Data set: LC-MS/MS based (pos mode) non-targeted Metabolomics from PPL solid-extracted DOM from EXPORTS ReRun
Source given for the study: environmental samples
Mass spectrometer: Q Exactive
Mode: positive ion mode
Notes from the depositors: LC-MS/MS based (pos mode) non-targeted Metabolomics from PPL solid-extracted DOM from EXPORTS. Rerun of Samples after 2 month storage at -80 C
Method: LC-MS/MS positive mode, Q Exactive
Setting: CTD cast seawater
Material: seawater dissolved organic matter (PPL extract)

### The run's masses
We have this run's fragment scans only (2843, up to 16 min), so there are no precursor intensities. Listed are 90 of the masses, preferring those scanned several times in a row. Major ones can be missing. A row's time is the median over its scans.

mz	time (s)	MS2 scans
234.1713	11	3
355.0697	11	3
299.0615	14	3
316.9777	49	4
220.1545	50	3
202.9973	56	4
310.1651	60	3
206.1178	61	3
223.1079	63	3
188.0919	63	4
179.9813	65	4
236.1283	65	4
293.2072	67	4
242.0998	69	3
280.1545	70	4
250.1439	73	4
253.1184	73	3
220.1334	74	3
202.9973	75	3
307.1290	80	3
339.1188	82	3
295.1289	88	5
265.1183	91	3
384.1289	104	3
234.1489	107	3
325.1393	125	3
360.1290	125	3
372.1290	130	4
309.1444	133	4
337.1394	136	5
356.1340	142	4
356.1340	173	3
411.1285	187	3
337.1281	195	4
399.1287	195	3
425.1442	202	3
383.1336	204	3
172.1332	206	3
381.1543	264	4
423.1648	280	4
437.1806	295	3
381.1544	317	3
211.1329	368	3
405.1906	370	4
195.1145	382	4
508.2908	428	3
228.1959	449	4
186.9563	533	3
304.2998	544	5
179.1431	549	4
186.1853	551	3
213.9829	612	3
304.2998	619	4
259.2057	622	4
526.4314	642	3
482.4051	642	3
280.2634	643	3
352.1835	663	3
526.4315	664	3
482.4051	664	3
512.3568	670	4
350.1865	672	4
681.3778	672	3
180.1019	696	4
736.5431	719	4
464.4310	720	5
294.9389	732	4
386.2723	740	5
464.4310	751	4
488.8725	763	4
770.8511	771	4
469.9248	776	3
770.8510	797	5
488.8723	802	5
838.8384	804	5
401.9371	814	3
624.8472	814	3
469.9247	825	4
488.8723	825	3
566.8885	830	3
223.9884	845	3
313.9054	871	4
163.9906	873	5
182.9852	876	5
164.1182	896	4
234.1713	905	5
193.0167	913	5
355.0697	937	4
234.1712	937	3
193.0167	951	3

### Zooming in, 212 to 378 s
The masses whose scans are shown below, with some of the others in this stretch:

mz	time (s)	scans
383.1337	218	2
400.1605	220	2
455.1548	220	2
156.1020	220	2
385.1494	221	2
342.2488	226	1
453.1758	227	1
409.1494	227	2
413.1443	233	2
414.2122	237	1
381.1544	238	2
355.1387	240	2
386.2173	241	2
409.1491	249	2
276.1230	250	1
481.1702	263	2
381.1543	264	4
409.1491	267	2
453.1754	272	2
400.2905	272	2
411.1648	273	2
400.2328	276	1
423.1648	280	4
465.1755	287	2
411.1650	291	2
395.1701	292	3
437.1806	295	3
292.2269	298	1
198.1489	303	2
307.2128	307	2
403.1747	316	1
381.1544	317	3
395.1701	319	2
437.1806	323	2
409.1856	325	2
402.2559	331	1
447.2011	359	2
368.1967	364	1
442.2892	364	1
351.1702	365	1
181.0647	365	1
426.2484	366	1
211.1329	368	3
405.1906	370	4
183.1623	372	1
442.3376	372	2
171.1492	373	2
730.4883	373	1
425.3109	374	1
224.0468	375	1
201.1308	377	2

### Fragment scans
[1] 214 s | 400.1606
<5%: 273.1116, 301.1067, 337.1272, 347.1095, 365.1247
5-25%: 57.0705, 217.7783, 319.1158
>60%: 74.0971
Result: Ion formula probably C18H26NO9+. Confidence 0.73.
Peak assignments:
57.0705: C4H9+
74.0971: C4H12N+

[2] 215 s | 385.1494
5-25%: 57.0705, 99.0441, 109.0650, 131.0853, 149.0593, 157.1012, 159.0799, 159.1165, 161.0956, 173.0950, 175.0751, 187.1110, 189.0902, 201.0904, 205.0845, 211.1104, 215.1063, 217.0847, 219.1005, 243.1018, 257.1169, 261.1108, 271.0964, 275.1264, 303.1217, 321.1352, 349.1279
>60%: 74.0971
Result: Composition C18H25O9+; not identified further. A better scan would help confirm this. Much of the strong signal is not assigned to this ion.

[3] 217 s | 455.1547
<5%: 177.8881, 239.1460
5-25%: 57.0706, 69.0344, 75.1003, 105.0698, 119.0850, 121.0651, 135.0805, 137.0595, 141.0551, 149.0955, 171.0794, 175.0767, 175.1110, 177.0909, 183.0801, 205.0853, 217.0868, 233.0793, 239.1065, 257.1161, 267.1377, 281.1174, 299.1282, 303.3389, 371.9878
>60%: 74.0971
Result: Low-mass fragments fit 141.0551 C7H9O3+, 135.0805 C9H11O+, 121.0651 C8H9O+, 105.0698 C8H9+, 74.0971 C4H12N+. No confident formula. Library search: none.

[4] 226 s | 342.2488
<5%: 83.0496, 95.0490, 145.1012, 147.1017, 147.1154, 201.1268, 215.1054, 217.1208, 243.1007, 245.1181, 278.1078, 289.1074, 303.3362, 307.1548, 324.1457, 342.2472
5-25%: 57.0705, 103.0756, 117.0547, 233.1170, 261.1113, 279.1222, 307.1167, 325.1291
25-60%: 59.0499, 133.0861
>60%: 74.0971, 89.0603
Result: Low-mass fragments fit 133.0861 C6H13O3+, 117.0547 C5H9O3+, 103.0756 C5H11O2+, 89.0603 C4H9O2+, 74.0971 C4H12N+, 57.0705 C4H9+. Often a marker: 133.0861 (polyethylene glycol unit), 89.0603 (polyethylene glycol unit); isomers are possible. No confident formula. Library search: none.

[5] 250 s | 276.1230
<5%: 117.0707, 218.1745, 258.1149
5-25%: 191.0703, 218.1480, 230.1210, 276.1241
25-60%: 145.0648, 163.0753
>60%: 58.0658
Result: Composition C15H18NO4+; not identified further. Confidence 1.00. Likely class: Carboxylic acids and derivatives.
Peak assignments:
58.0658: C3H8N+
117.0707: C9H9+
145.0648: C10H9O+
163.0753: C10H11O2+
191.0703: C11H11O3+ (loss of C4H7NO)
276.1241: precursor

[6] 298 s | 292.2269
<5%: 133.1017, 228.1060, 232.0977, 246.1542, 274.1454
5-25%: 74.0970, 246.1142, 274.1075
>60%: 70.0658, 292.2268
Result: Composition C18H30NO2+; not identified further. Confidence 1.00.
Peak assignments:
70.0658: C4H8N+
74.0970: C4H12N+
292.2268: precursor

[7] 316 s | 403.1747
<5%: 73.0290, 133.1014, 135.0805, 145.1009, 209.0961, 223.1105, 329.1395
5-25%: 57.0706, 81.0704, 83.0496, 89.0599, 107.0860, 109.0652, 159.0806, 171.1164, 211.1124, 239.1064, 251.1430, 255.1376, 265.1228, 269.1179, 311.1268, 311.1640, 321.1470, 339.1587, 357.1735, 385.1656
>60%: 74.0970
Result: Ion formula probably C22H27O7+. Much of the strong signal is not assigned to this ion.

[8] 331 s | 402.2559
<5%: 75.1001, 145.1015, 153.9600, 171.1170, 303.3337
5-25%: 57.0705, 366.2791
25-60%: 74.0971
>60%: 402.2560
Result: Ion formula probably C25H37ClNO+. Confidence 0.73.
Candidates for C25H36ClNO [M+H]+, with the chance of each:
CCN(CC)Cc1c(C(C)(C)C)cc(C(C)(C)C)c(-c2ccc(Cl)cc2)c1O: 14%
CC(C)(C)NCc1c(C(C)(C)C)cc(C(C)(C)C)c(-c2ccc(Cl)cc2)c1O: 5%
2-[4-(3-chloropentoxy)phenyl]-5-nonylpyridine, CCCCCCCCCc1ccc(-c2ccc(OCCC(Cl)CC)cc2)nc1: 3%
other: 78%
Peak assignments:
57.0705: C4H9+
74.0971: C4H12N+
171.1170: C13H15+
402.2560: precursor

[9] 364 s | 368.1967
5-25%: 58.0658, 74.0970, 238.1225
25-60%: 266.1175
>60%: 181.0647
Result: Ion formula probably C21H26N3O3+. Confidence 0.80.
Peak assignments:
58.0658: C3H8N+
74.0970: C4H12N+
181.0647: C13H9O+
238.1225: C16H16NO+
266.1175: C17H16NO2+

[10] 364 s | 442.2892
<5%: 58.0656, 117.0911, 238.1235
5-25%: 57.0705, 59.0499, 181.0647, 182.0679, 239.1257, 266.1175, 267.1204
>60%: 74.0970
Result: Low-mass fragments fit 74.0970 C4H12N+, 57.0705 C4H9+. No confident formula. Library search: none.

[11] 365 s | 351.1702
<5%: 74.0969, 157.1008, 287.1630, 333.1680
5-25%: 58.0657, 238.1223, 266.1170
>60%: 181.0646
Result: Ion formula probably C21H23N2O3+. Confidence 0.80.
Peak assignments:
58.0657: C3H8N+
74.0969: C4H12N+
181.0646: C13H9O+

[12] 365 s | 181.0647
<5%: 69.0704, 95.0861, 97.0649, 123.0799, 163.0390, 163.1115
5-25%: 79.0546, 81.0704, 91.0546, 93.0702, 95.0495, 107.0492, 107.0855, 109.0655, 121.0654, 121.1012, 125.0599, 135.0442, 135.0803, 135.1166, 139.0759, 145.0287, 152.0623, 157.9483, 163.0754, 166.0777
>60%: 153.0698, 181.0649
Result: Composition C13H9O+; not identified further.

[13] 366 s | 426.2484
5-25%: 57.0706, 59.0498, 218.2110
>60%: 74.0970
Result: Ion formula probably C22H36NO7+. A better scan would help confirm this. Confidence 0.81.
Peak assignments:
57.0706: C4H9+
59.0498: C3H7O+
74.0970: C4H12N+

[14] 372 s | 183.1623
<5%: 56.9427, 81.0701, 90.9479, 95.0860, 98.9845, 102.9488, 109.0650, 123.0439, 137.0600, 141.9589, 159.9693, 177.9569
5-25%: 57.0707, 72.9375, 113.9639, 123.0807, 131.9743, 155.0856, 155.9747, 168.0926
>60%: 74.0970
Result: Low-mass fragments fit 74.0970 C4H12N+. No confident formula. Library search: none.

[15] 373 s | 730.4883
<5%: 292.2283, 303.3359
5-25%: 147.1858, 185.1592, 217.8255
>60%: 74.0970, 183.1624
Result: Low-mass fragments fit 74.0970 C4H12N+. Candidate ion formulas, none certain: C42H68NO9+ 0.38. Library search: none.

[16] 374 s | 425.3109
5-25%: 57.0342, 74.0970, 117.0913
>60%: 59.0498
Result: C21H44O8, seen as [M+H]+; assigned to PPG (7), CC(O)COC(C)COC(C)COC(C)COC(C)COC(C)COC(C)CO. Confidence 0.96. Likely class: Organooxygen compounds.
Candidates for C21H44O8 [M+H]+, with the chance of each:
PPG (7), CC(O)COC(C)COC(C)COC(C)COC(C)COC(C)COC(C)CO: 96%
other: 4%
Peak assignments:
57.0342: C3H5O+
59.0498: C3H7O+
117.0913: C6H13O2+

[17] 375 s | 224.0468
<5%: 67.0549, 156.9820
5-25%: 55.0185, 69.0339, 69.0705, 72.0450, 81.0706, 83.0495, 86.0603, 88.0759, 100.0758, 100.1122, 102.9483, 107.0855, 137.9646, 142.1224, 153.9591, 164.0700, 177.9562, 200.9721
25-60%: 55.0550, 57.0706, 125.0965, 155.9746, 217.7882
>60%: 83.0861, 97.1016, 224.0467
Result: Low-mass fragments fit 107.0855 C8H11+, 86.0603 C4H8NO+, 83.0495 C5H7O+, 72.0450 C3H6NO+, 69.0705 C5H9+, 69.0339 C4H5O+, 67.0549 C5H7+. No confident formula. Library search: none.

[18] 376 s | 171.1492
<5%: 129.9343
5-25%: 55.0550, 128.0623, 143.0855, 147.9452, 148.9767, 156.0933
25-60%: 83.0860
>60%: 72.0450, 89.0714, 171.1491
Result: Tentatively 3-Cyclohexyl-1,1-dimethylurea, CN(C)C(=O)NC1CCCCC1 (C9H18N2O, [M+H]+). Confidence 0.55.
Candidates for C9H18N2O [M+H]+, with the chance of each:
3-Cyclohexyl-1,1-dimethylurea, CN(C)C(=O)NC1CCCCC1: 55%
other: 45%
Peak assignments:
55.0550: C4H7+
72.0450: C3H6NO+ (loss of C6H13N)
83.0860: C6H11+ (loss of C3H8N2O)
89.0714: C3H9N2O+ (loss of C6H10)
171.1491: precursor

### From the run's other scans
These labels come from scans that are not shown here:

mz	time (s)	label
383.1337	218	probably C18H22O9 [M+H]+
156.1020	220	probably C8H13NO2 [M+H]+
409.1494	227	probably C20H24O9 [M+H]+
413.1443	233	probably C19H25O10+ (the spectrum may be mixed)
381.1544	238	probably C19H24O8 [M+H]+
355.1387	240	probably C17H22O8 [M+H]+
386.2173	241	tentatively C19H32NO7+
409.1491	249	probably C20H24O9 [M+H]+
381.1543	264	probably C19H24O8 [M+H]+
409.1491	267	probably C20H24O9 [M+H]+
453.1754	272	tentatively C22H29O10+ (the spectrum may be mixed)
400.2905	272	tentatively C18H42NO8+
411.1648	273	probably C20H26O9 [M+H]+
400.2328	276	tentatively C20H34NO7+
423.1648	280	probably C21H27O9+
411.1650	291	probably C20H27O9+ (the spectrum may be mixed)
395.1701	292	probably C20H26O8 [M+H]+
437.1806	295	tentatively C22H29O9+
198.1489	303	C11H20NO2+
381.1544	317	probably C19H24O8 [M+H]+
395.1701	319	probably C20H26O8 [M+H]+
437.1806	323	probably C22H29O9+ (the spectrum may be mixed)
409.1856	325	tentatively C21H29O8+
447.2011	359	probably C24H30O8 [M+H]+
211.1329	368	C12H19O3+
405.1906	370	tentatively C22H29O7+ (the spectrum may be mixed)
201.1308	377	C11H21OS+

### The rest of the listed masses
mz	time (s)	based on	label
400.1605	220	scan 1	tentatively C18H26NO9+
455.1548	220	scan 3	unknown
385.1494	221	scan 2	probably C18H25O9+ (the spectrum may be mixed)
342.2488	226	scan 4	unknown
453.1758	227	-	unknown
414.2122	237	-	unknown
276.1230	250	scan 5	C15H18NO4+
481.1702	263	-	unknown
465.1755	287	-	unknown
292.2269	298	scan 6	C18H30NO2+
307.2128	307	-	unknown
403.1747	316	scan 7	tentatively C22H27O7+ (the spectrum may be mixed)
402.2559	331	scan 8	tentatively C25H37ClNO+
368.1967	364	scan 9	tentatively C21H26N3O3+
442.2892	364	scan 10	unknown
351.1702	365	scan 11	tentatively C21H23N2O3+
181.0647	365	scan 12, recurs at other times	probably C13H9O+ (perhaps background, or a peak's tail)
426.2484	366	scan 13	tentatively C22H36NO7+
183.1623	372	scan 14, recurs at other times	unknown (perhaps background, or a peak's tail)
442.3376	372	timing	probably [M+NH4]+ of the molecule that gives 425.3109 (PPG (7)), usually a lab contaminant
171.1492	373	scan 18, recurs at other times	tentatively 3-Cyclohexyl-1,1-dimethylurea, C9H18N2O [M+H]+ (perhaps background, or a peak's tail)
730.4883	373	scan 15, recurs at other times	unknown (perhaps background, or a peak's tail)
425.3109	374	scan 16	PPG (7), C21H44O8 [M+H]+, usually a lab contaminant
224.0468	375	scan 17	unknown

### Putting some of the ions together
- At 374 s, 2 masses probably come from one molecule, PPG (7) (C21H44O8), usually a lab contaminant: 425.3109 [M+H]+ and 442.3376 [M+NH4]+.